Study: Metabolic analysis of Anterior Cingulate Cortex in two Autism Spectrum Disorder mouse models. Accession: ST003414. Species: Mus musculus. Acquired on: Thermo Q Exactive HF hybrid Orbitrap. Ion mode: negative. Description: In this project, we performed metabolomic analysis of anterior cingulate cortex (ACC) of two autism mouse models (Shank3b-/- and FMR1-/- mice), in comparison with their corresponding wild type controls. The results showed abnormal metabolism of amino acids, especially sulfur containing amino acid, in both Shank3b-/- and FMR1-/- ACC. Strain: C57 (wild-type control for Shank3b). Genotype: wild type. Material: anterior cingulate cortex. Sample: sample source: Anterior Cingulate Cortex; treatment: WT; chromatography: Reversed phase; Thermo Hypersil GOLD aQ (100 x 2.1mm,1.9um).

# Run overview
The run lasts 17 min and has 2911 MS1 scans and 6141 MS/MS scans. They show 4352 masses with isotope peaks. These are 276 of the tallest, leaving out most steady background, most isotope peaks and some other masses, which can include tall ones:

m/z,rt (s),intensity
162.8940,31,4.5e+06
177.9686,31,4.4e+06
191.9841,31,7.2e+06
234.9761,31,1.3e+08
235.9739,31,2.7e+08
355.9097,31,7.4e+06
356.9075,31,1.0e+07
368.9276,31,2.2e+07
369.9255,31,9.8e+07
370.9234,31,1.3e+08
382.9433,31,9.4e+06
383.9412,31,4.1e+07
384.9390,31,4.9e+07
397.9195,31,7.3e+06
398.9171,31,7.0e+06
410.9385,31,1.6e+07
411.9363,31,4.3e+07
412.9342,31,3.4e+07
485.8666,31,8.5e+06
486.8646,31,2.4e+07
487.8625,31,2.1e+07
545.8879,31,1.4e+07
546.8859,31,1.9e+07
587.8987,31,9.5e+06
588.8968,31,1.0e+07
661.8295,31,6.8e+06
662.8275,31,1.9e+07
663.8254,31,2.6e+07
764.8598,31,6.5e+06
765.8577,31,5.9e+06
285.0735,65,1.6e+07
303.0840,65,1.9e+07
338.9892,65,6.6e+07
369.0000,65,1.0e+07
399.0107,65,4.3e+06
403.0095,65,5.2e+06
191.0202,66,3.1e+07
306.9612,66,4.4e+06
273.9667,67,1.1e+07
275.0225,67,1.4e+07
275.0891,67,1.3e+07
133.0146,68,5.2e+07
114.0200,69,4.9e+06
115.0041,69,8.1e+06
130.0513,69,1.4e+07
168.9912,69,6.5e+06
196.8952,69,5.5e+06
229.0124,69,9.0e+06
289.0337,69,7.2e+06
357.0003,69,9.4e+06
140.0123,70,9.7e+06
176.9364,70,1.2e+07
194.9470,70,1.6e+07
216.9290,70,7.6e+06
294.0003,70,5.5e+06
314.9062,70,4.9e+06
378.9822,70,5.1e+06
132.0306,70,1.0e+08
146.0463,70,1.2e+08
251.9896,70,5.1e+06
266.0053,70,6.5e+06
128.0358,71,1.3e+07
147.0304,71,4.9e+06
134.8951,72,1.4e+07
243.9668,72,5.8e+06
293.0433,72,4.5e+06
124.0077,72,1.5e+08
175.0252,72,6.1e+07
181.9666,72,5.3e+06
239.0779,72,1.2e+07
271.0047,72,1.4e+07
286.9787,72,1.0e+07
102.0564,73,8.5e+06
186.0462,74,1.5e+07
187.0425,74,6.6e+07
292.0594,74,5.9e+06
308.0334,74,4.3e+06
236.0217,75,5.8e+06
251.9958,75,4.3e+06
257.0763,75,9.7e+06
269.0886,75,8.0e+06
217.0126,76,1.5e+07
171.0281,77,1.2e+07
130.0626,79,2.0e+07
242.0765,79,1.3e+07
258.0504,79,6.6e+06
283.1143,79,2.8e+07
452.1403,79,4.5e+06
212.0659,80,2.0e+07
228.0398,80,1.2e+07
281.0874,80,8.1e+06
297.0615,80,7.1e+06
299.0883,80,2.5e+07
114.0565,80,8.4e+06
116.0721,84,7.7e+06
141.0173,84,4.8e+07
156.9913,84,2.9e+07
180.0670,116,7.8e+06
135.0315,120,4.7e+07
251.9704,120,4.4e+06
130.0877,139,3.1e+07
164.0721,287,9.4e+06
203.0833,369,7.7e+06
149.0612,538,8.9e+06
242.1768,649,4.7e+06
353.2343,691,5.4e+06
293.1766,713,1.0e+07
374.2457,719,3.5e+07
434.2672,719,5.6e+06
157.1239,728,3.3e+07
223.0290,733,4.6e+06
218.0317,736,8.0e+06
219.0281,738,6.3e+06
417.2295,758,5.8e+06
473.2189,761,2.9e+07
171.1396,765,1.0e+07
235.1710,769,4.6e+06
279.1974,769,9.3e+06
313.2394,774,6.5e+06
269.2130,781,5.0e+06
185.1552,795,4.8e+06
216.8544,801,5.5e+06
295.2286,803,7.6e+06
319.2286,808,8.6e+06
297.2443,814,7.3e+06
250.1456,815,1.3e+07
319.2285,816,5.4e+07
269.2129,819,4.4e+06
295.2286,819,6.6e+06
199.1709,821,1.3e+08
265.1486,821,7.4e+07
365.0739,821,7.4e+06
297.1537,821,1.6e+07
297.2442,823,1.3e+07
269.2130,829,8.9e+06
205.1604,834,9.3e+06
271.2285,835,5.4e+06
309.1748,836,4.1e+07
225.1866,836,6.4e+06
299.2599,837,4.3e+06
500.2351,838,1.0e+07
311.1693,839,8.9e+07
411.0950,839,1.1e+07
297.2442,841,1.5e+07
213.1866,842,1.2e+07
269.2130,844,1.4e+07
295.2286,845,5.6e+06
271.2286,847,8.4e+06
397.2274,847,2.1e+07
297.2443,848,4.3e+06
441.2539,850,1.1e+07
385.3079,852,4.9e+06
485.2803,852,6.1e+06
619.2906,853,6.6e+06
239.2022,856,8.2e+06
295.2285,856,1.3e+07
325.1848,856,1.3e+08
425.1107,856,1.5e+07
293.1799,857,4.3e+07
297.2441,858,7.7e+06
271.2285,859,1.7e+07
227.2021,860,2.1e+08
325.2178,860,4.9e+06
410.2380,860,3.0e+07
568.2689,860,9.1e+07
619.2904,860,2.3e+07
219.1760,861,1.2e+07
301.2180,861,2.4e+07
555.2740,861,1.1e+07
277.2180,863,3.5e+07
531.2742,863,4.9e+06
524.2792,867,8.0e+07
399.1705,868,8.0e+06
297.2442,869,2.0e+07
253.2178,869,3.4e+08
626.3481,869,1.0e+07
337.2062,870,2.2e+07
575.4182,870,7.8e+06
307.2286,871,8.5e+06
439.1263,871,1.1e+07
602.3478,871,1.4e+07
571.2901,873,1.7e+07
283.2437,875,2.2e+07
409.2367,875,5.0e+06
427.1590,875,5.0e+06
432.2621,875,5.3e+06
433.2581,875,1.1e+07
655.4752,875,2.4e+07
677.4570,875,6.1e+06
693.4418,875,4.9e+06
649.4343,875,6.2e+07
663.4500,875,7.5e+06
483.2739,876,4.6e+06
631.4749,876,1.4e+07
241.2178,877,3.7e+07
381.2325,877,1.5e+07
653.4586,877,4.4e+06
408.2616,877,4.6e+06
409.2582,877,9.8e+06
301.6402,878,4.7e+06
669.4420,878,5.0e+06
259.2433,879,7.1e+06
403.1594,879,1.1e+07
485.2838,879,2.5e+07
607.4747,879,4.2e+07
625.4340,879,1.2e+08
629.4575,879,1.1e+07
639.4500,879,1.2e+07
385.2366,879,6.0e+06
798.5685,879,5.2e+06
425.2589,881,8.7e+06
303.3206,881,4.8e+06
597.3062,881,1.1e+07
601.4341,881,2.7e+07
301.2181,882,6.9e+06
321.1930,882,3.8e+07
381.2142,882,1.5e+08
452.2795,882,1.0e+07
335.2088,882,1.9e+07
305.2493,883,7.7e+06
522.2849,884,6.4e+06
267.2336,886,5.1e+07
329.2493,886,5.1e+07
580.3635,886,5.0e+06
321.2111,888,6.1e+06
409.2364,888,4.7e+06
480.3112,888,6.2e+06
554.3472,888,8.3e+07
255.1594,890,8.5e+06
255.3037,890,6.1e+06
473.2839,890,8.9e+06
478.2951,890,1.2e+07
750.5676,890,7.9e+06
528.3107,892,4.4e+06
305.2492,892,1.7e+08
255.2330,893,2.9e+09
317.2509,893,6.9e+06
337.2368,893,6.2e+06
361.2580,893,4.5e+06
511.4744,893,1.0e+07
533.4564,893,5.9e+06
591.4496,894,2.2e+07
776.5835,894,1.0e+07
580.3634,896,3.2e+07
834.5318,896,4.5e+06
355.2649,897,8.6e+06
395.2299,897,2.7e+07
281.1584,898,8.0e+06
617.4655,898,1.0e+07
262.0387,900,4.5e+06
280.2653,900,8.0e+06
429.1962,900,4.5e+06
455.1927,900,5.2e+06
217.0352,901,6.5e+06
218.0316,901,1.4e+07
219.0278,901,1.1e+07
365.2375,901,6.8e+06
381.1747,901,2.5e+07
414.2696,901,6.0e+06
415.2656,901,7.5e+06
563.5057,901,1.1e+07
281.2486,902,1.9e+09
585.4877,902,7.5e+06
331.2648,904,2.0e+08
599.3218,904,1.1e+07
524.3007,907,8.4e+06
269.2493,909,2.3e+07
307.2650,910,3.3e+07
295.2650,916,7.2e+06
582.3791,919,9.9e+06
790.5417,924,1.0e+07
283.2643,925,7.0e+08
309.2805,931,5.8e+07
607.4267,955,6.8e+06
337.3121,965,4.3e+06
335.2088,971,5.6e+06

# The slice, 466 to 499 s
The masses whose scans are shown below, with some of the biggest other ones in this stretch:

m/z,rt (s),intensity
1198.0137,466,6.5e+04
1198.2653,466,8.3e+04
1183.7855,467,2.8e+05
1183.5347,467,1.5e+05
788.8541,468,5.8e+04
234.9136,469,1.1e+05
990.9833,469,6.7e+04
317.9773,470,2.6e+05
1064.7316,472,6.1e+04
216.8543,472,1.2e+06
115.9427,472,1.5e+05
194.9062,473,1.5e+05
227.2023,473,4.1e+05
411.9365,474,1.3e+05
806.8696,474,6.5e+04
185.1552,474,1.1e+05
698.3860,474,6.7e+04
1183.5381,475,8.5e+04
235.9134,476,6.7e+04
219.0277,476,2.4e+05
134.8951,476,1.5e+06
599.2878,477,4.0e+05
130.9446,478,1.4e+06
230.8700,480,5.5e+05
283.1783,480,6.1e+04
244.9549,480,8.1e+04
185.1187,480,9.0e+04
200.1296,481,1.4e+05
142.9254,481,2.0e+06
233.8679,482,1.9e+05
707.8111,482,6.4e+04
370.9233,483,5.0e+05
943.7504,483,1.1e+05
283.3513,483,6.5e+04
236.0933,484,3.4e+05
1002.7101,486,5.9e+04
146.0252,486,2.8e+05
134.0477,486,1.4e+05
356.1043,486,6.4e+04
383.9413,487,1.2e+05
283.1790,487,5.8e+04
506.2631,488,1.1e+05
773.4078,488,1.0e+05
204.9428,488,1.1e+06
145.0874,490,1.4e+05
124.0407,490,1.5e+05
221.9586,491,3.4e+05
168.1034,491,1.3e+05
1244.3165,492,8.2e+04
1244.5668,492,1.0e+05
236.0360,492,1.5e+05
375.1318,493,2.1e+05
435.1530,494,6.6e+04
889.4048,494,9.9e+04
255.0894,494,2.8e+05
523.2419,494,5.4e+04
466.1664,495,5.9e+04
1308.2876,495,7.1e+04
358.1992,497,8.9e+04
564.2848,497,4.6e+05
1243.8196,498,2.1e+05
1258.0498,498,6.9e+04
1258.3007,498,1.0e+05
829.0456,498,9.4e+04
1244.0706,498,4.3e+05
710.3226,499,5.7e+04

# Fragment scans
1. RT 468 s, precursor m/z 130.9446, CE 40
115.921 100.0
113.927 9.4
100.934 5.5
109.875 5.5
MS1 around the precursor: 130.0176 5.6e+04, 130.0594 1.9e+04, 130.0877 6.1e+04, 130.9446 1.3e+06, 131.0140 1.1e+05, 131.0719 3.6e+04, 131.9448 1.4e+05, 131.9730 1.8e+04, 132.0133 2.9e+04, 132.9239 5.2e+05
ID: Reads as inorganic or metal-containing ion.

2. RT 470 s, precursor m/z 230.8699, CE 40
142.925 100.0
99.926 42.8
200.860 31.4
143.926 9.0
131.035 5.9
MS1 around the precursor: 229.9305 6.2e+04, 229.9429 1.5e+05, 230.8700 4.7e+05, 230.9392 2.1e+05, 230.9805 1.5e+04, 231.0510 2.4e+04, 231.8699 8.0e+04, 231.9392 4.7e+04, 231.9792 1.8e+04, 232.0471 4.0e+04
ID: Reads as inorganic or metal-containing ion.

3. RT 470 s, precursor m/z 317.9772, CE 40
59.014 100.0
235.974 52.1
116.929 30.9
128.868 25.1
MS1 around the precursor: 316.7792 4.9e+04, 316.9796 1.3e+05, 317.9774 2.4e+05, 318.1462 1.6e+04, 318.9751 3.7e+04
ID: Likely salt cluster ion: C6H11NO8PNaK-.

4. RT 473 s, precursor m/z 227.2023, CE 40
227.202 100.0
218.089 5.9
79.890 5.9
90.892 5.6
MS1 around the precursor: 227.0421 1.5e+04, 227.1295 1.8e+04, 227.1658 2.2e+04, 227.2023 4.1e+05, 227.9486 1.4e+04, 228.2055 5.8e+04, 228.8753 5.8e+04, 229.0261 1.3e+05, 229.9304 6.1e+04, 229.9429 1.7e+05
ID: Ion formula C14H27O2-; adduct and structure open.

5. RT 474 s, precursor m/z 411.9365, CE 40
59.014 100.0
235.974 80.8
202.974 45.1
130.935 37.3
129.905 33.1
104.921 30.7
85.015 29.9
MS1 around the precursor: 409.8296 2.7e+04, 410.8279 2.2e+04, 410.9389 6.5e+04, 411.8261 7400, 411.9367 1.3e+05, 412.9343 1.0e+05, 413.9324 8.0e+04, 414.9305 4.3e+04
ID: Reads as inorganic or metal-containing ion.

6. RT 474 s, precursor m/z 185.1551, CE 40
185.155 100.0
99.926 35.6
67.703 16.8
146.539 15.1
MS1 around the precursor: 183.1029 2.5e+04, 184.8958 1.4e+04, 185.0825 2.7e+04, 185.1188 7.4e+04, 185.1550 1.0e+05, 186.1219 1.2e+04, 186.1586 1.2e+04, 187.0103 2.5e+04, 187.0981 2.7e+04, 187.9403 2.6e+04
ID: Tentative composition C11H21O2-. This scan alone may not settle the call. The spectrum may be mixed.

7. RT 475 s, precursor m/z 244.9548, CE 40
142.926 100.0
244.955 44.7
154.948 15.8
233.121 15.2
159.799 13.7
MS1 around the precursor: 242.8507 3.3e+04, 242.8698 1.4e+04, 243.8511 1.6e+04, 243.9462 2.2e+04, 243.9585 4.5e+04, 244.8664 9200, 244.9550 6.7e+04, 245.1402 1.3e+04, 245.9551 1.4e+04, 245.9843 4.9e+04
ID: Reads as inorganic or metal-containing ion.

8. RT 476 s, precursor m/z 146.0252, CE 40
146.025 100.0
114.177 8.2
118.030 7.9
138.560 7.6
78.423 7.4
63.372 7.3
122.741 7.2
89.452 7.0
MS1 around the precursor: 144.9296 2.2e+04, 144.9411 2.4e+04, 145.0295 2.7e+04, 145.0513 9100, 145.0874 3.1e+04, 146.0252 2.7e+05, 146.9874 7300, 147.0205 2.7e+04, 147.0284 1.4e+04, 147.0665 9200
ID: Ion formula C8H4NO2-; adduct and structure open. This scan alone may not settle the call.

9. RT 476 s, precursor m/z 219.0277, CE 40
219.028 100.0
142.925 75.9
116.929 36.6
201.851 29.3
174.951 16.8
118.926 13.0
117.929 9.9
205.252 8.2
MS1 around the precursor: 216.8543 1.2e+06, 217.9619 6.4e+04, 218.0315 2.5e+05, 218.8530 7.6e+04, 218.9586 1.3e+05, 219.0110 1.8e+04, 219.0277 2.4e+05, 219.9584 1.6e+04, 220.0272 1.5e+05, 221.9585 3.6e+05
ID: Reads as inorganic or metal-containing ion.

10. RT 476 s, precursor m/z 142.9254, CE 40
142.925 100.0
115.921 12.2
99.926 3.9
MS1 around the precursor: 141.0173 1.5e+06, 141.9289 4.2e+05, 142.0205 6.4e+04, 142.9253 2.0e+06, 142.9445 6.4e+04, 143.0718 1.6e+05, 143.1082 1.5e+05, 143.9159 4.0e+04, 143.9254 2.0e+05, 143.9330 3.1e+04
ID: Tentative composition C3BrN2-.

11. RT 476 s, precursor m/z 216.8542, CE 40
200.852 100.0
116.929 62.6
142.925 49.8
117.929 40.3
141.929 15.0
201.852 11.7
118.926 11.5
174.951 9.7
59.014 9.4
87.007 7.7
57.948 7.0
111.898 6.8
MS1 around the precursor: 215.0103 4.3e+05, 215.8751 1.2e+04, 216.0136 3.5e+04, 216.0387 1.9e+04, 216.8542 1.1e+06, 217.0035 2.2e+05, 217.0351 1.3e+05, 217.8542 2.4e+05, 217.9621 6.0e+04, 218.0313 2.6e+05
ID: Reads as inorganic or metal-containing ion.

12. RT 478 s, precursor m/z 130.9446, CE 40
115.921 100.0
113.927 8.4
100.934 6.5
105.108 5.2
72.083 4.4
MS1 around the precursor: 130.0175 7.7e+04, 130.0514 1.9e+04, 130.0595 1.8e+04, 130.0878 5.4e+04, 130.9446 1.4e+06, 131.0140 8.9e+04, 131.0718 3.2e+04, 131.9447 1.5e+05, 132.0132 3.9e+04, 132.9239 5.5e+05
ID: Reads as inorganic or metal-containing ion.

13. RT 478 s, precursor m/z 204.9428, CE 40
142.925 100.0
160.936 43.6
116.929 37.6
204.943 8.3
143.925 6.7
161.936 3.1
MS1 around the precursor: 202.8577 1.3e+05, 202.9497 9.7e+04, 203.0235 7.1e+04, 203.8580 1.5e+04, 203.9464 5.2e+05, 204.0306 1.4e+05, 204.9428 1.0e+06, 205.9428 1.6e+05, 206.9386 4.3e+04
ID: Reads as inorganic or metal-containing ion.

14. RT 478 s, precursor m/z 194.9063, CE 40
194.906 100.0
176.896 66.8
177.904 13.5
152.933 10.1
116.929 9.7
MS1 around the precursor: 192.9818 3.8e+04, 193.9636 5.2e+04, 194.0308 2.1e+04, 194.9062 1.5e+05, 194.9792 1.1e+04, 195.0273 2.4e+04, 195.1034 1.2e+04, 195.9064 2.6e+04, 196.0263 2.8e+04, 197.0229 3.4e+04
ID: Reads as inorganic or metal-containing ion.

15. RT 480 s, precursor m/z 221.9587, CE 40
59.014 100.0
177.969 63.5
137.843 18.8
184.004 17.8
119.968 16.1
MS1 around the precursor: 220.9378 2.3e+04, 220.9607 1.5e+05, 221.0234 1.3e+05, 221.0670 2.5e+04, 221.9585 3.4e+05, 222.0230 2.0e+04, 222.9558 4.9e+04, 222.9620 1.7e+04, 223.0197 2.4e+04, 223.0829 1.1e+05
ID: Losses from the precursor: CO2 to 177.969. Formula: undetermined. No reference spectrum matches.

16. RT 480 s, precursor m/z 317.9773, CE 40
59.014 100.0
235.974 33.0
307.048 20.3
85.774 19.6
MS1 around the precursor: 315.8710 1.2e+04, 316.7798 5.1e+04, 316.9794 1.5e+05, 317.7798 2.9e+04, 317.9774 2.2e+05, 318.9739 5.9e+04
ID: Likely salt cluster ion: C6H11NO8PNaK-. This scan alone may not settle the call.

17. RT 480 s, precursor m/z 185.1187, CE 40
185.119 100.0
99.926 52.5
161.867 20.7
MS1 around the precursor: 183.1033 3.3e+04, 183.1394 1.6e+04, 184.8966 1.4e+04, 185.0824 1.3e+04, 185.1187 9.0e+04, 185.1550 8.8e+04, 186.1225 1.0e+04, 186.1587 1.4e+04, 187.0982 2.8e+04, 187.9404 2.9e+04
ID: Tentative composition C10H17O3-. This scan alone may not settle the call. The spectrum may be mixed.

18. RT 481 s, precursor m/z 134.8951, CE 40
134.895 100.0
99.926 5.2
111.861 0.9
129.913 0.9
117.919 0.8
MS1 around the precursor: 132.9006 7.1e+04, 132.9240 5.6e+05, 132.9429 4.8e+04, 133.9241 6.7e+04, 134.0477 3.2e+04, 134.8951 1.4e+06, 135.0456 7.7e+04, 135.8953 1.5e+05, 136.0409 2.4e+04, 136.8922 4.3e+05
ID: Reads as inorganic or metal-containing ion. This scan alone may not settle the call.

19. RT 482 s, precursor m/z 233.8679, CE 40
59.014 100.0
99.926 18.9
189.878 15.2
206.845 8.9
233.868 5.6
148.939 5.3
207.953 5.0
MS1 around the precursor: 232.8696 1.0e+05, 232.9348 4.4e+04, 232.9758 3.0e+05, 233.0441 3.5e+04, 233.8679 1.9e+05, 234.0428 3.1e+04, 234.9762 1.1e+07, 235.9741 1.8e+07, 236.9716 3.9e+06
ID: Reads as inorganic or metal-containing ion.

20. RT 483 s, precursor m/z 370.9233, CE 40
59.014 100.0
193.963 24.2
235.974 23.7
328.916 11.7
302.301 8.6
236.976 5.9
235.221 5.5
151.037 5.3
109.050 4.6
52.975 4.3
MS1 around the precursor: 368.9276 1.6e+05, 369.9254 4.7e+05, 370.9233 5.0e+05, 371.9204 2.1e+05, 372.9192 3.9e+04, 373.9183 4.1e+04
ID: Reads as inorganic or metal-containing ion.

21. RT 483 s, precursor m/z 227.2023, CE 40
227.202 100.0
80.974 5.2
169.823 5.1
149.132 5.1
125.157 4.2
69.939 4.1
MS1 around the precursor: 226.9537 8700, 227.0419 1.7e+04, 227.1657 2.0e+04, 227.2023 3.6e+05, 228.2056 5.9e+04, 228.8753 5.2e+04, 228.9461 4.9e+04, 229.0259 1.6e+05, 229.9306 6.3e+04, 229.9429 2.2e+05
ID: C14H27O2-; most likely C14H28O2 as [M-H]-. No structure assigned.

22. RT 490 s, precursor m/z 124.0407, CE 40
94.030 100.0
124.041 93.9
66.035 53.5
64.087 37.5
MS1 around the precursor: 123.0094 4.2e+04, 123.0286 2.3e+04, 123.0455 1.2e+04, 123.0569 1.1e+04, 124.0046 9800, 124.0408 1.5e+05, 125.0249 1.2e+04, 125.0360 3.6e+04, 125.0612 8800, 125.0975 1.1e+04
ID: C6H6NO2-; most likely C6H7NO2 as [M-H]-. No structure assigned. Likely class: Organooxygen compounds.
Structure candidates for C6H7NO2 [M-H]-, most likely first:
5-(hydroxymethyl)-1H-pyrrole-2-carbaldehyde, O=Cc1ccc(CO)[nH]1 (10%)
4-(hydroxymethyl)-1H-pyrrole-2-carbaldehyde, O=Cc1cc(CO)c[nH]1 (10%)
3-(hydroxymethyl)-1H-pyrrole-2-carbaldehyde, O=Cc1[nH]ccc1CO (4%)
2-hydroxy-1-(1H-pyrrol-3-yl)ethanone, O=C(CO)c1cc[nH]c1 (4%)
none of these (72%)
Assigned peaks:
66.035: C4H4N- (loss of C2H2O2)
94.030: C5H4NO- (loss of CH2O)
124.041: C6H6NO2- precursor

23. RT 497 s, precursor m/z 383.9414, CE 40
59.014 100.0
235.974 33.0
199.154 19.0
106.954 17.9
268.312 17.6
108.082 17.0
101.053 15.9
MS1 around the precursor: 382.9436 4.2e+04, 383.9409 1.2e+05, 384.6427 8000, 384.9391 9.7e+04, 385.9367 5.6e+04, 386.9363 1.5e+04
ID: Formula: undetermined. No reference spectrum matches.

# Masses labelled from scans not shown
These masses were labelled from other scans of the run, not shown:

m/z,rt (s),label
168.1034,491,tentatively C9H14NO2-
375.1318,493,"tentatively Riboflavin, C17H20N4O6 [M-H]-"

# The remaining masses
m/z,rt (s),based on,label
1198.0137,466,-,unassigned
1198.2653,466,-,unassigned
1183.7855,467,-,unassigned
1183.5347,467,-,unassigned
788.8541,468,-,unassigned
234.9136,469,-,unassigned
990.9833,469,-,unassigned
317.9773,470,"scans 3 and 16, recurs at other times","probably a salt cluster ion (perhaps background, or a peak's tail)"
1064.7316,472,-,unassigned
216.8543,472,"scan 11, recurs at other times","probably an inorganic or metal-containing ion (perhaps background, or a peak's tail)"
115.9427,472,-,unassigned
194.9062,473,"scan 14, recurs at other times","probably an inorganic or metal-containing ion (perhaps background, or a peak's tail)"
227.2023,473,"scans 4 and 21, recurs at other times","probably C14H28O2 [M-H]- (perhaps background, or a peak's tail)"
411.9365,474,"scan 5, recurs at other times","probably an inorganic or metal-containing ion (perhaps background, or a peak's tail)"
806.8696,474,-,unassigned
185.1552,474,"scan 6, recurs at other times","tentatively C11H21O2- (the spectrum may be mixed) (perhaps background, or a peak's tail)"
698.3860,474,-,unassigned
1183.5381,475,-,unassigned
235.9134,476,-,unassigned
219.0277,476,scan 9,probably an inorganic or metal-containing ion
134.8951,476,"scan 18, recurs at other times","probably an inorganic or metal-containing ion (perhaps background, or a peak's tail)"
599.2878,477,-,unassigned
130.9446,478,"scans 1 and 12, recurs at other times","probably an inorganic or metal-containing ion (perhaps background, or a peak's tail)"
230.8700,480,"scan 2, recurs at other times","probably an inorganic or metal-containing ion (perhaps background, or a peak's tail)"
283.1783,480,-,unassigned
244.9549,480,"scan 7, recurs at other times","probably an inorganic or metal-containing ion (perhaps background, or a peak's tail)"
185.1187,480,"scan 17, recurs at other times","tentatively C10H17O3- (the spectrum may be mixed) (perhaps background, or a peak's tail)"
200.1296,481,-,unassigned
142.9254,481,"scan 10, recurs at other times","tentatively C3BrN2- (perhaps background, or a peak's tail)"
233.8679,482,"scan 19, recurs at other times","probably an inorganic or metal-containing ion (perhaps background, or a peak's tail)"
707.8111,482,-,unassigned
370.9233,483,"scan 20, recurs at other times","probably an inorganic or metal-containing ion (perhaps background, or a peak's tail)"
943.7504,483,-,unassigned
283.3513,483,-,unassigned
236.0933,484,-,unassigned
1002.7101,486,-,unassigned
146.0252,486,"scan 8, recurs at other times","probably C8H4NO2- (perhaps background, or a peak's tail)"
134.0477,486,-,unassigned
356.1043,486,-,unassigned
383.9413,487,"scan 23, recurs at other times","unassigned (perhaps background, or a peak's tail)"
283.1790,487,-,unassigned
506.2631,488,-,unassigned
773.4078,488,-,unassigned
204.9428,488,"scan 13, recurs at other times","probably an inorganic or metal-containing ion (perhaps background, or a peak's tail)"
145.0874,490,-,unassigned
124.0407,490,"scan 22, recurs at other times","probably C6H7NO2 [M-H]- (perhaps background, or a peak's tail)"
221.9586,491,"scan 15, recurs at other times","unassigned (perhaps background, or a peak's tail)"
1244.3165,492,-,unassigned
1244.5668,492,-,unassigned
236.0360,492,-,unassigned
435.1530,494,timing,probably [M+CH3COO]- of the molecule that gives 375.1318 (tentatively Riboflavin)
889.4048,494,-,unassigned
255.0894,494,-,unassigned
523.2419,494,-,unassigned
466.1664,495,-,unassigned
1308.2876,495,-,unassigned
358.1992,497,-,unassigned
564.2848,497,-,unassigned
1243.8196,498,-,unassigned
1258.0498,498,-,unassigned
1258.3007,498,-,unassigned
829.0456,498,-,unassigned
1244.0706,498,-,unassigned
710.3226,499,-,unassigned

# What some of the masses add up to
- At 493 s, 2 masses probably come from one molecule, tentatively Riboflavin (C17H20N4O6): 375.1318 [M-H]- and 435.1530 [M+CH3COO]-.